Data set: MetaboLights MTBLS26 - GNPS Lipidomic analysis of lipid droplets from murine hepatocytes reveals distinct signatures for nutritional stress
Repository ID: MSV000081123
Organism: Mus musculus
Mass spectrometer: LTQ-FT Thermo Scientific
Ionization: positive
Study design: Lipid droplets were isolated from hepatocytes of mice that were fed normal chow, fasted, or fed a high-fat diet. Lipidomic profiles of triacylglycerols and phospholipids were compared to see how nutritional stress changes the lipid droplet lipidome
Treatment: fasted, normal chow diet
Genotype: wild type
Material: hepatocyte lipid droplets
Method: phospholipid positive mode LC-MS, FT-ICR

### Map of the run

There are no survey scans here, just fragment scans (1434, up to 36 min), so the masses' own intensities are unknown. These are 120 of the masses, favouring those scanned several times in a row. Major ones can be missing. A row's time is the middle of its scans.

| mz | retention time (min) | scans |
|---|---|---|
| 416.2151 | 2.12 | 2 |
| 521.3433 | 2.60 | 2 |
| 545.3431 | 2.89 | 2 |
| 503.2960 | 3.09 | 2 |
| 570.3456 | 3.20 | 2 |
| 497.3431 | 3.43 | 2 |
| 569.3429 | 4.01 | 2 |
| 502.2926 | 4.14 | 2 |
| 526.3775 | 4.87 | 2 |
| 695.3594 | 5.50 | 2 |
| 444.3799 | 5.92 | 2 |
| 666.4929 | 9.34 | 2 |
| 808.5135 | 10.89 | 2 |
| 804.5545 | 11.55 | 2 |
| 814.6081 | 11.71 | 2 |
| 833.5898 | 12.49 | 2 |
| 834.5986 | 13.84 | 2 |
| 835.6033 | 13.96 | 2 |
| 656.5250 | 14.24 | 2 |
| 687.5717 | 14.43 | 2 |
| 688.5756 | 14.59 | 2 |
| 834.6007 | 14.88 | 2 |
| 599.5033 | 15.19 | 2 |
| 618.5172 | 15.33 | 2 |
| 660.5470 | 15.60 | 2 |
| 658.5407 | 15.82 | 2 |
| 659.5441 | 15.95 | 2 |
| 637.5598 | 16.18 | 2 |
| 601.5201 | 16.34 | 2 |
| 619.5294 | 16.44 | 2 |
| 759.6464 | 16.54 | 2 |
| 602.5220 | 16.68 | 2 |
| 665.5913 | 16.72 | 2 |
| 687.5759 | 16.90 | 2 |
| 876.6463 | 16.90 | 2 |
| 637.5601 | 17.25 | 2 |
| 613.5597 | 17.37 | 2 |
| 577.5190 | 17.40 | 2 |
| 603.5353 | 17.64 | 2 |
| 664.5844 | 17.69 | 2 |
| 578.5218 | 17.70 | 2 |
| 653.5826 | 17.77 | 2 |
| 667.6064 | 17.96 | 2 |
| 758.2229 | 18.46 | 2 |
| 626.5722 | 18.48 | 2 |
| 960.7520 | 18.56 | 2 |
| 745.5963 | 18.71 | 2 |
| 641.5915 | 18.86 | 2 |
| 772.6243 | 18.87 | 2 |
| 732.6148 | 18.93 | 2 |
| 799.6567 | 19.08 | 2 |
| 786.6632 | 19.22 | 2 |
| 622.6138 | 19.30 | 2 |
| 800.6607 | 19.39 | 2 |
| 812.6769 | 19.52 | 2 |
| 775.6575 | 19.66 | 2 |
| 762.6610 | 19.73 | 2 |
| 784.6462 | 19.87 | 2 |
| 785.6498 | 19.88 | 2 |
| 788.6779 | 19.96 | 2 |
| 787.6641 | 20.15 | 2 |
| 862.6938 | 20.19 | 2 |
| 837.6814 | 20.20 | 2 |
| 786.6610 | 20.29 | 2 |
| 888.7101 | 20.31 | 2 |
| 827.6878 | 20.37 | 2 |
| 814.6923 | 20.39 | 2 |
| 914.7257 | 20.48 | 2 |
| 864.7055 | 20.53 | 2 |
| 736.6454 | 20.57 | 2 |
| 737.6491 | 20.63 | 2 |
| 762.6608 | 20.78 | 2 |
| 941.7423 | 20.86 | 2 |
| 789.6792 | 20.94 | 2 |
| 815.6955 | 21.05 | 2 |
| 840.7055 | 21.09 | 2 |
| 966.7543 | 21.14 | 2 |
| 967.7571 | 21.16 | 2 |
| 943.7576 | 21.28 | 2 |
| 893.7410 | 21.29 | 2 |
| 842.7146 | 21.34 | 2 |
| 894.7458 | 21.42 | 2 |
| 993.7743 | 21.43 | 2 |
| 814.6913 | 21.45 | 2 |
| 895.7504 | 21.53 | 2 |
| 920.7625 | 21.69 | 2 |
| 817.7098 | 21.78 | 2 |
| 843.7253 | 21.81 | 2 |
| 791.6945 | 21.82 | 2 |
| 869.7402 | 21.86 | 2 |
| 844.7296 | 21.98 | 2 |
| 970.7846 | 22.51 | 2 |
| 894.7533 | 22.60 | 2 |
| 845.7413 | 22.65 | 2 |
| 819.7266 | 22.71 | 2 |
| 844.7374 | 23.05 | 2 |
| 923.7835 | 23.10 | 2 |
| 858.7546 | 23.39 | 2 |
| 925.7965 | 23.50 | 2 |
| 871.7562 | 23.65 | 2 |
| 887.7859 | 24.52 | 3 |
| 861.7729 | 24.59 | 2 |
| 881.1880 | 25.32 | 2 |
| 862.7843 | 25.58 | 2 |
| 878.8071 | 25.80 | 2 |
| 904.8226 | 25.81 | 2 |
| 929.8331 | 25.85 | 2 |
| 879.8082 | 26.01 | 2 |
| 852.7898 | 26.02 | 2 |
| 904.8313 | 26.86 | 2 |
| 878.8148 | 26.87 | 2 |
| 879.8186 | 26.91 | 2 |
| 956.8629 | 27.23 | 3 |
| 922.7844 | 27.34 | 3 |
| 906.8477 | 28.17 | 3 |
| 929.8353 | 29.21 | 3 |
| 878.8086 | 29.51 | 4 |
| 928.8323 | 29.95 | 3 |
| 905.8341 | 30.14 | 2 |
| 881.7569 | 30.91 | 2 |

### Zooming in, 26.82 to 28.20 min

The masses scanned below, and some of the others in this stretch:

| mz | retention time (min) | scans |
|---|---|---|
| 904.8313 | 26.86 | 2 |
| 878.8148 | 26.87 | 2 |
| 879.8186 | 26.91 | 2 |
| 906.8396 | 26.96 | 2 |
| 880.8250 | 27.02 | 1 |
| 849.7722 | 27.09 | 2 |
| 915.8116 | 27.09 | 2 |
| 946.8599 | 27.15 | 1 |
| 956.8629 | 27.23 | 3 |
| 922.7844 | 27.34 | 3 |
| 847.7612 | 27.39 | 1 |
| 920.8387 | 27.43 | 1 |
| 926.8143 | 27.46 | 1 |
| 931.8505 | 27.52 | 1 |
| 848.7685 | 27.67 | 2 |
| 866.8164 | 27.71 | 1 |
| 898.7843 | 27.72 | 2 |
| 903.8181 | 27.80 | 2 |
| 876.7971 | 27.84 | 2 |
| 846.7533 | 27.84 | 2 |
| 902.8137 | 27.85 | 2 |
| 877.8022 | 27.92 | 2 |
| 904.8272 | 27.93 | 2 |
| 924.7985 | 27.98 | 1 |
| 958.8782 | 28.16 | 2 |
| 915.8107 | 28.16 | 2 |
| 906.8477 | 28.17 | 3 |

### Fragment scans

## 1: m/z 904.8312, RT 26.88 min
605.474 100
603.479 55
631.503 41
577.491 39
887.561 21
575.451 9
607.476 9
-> Composition C57H110NO6+; not identified further. This scan alone may not settle the call. Some main peaks are unassigned, so the spectrum may be mixed.

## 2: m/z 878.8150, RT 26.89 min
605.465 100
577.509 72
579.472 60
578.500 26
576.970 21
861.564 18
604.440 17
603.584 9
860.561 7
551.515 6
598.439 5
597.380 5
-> Tentative composition C55H108NO6+. This scan alone may not settle the call. Some main peaks are unassigned, so the spectrum may be mixed.

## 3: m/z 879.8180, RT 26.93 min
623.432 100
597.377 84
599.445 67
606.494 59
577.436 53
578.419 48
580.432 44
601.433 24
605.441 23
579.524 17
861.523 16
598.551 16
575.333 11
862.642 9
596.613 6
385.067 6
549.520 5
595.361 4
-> Tentative composition C55H108NO6+. The selected precursor is its M+1 isotope peak.

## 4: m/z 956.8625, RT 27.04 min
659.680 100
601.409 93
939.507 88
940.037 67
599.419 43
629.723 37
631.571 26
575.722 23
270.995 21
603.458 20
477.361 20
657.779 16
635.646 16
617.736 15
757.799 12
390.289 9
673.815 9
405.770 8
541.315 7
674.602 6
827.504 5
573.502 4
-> Tentative composition C61H114NO6+. Some main peaks are unassigned, so the spectrum may be mixed.

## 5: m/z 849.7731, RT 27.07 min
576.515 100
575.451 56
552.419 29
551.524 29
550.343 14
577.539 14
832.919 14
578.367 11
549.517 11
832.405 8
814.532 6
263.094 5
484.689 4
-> Tentative composition C53H102NO6+. The selected precursor is its M+1 isotope peak.

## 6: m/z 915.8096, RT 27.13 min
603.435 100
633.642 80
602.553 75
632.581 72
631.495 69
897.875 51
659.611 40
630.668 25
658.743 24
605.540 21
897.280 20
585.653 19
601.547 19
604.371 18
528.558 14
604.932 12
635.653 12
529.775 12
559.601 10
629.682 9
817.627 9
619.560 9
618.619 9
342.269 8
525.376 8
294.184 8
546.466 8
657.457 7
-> Tentative composition C57H107N2O6+. Another ion of the same compound would help confirm this.
Fragment ions: 659.611 = C42H79N2O3+; 635.653 = C46H83+; 632.581 = C37H78NO6+; 631.495 = C39H67O6+; 618.619 = C41H80NO2+; 602.553 = C39H72NO3+; 601.547 = C35H73N2O5+; 294.184 = C20H24NO+

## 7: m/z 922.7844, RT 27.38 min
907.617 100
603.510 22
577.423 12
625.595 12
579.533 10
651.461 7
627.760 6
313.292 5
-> Tentative composition C59H104NO6+. Some main peaks are unassigned, so the spectrum may be mixed.

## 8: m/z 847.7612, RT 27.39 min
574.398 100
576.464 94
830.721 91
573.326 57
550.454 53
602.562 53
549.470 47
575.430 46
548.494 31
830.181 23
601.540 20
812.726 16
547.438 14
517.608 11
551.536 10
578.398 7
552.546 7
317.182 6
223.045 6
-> Tentative composition C53H100NO6+. The selected precursor is its M+1 isotope peak.

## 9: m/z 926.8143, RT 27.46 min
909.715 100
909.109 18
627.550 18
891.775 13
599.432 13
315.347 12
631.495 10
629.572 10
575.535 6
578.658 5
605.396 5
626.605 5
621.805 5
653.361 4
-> Tentative composition C59H108NO6+. Some main peaks are unassigned, so the spectrum may be mixed.

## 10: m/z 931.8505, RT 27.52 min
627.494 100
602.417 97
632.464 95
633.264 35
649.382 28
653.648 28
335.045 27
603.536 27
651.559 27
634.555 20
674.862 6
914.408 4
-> Tentative composition C59H112NO6+. The selected precursor is its M+1 isotope peak.

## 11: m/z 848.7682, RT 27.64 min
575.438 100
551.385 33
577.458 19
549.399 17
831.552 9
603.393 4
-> Tentative composition C53H102NO6+. This scan alone may not settle the call. Some main peaks are unassigned, so the spectrum may be mixed.

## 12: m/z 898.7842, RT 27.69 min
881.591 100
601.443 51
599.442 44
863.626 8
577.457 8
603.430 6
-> Tentative composition C57H104NO6+. Some main peaks are unassigned, so the spectrum may be mixed.

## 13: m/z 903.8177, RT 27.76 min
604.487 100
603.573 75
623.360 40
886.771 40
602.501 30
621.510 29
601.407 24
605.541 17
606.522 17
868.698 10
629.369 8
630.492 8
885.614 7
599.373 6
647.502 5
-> Tentative composition C57H108NO6+. The selected precursor is its M+1 isotope peak.

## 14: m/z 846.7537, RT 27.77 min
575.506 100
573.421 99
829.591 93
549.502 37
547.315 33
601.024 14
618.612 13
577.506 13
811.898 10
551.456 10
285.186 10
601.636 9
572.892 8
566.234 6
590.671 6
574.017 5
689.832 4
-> C53H100NO6+; most likely C53H96O6 as [M+NH4]+. No structure assigned. Some main peaks are unassigned, so the spectrum may be mixed.

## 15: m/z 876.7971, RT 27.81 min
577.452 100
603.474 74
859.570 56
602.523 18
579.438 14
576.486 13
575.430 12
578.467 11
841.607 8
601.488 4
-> Tentative composition C55H106NO6+. This scan alone may not settle the call. Some main peaks are unassigned, so the spectrum may be mixed.

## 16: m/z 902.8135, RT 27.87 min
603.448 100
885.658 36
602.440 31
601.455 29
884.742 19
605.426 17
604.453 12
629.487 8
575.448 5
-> Tentative composition C57H108NO6+. This scan alone may not settle the call. Some main peaks are unassigned, so the spectrum may be mixed.

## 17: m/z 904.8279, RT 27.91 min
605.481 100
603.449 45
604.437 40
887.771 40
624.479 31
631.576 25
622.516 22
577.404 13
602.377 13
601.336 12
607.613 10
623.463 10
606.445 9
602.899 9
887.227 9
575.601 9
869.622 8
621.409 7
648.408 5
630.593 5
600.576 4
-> Tentative composition C57H110NO6+. This scan alone may not settle the call. Some main peaks are unassigned, so the spectrum may be mixed.

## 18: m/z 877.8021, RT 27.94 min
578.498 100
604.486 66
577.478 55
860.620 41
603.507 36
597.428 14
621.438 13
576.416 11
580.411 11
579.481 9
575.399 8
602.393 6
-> Tentative composition C55H106NO6+. The selected precursor is its M+1 isotope peak.

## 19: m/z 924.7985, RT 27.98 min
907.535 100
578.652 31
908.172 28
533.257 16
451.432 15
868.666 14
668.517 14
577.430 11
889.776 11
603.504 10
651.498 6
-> Tentative composition C59H106NO6+. This scan alone may not settle the call. Some main peaks are unassigned, so the spectrum may be mixed.

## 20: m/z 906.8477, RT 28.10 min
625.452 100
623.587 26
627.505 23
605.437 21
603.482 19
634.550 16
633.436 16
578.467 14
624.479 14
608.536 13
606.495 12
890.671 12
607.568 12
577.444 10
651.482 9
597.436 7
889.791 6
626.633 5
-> Tentative composition C57H112NO6+. Some main peaks are unassigned, so the spectrum may be mixed.

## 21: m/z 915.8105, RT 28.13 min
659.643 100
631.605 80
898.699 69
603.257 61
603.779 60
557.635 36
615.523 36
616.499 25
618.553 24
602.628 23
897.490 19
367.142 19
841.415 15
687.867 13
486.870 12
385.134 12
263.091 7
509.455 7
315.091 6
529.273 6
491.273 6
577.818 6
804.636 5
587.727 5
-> Tentative composition C57H107N2O6+. Another ion of the same compound would help confirm this.

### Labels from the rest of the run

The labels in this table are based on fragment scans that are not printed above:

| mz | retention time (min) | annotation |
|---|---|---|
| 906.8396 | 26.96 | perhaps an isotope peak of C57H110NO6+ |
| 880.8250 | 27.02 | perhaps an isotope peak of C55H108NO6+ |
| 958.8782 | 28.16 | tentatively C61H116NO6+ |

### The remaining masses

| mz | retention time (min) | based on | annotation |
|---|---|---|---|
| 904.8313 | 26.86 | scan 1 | probably C57H110NO6+ (the spectrum may be mixed) |
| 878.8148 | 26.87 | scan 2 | tentatively C55H108NO6+ (the spectrum may be mixed) |
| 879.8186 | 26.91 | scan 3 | perhaps an isotope peak of C55H108NO6+ |
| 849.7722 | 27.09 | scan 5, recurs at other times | perhaps an isotope peak of C53H102NO6+ (perhaps background, or a peak's tail) |
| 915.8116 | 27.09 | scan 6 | tentatively C57H107N2O6+ |
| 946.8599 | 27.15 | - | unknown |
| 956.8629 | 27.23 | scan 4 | tentatively C61H114NO6+ (the spectrum may be mixed) |
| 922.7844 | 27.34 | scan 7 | tentatively C59H104NO6+ (the spectrum may be mixed) |
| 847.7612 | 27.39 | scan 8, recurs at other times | perhaps an isotope peak of C53H100NO6+ (perhaps background, or a peak's tail) |
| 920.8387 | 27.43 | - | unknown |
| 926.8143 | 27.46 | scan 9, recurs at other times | tentatively C59H108NO6+ (the spectrum may be mixed) (perhaps background, or a peak's tail) |
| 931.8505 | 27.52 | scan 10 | perhaps an isotope peak of C59H112NO6+ |
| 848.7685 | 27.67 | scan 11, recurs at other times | tentatively C53H102NO6+ (the spectrum may be mixed) (perhaps background, or a peak's tail) |
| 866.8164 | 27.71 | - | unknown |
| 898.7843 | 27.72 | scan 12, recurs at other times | tentatively C57H104NO6+ (the spectrum may be mixed) (perhaps background, or a peak's tail) |
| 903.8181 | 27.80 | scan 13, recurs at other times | perhaps an isotope peak of C57H108NO6+ (perhaps background, or a peak's tail) |
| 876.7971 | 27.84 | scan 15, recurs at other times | tentatively C55H106NO6+ (the spectrum may be mixed) (perhaps background, or a peak's tail) |
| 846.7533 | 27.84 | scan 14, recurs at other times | probably C53H96O6 [M+NH4]+ (the spectrum may be mixed) (perhaps background, or a peak's tail) |
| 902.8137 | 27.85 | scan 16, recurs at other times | tentatively C57H108NO6+ (the spectrum may be mixed) (perhaps background, or a peak's tail) |
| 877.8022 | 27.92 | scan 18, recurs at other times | perhaps an isotope peak of C55H106NO6+ (perhaps background, or a peak's tail) |
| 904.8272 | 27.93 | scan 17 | tentatively C57H110NO6+ (the spectrum may be mixed) |
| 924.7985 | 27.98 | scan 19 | tentatively C59H106NO6+ (the spectrum may be mixed) |
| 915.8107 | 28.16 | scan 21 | tentatively C57H107N2O6+ |
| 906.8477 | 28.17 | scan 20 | tentatively C57H112NO6+ (the spectrum may be mixed) |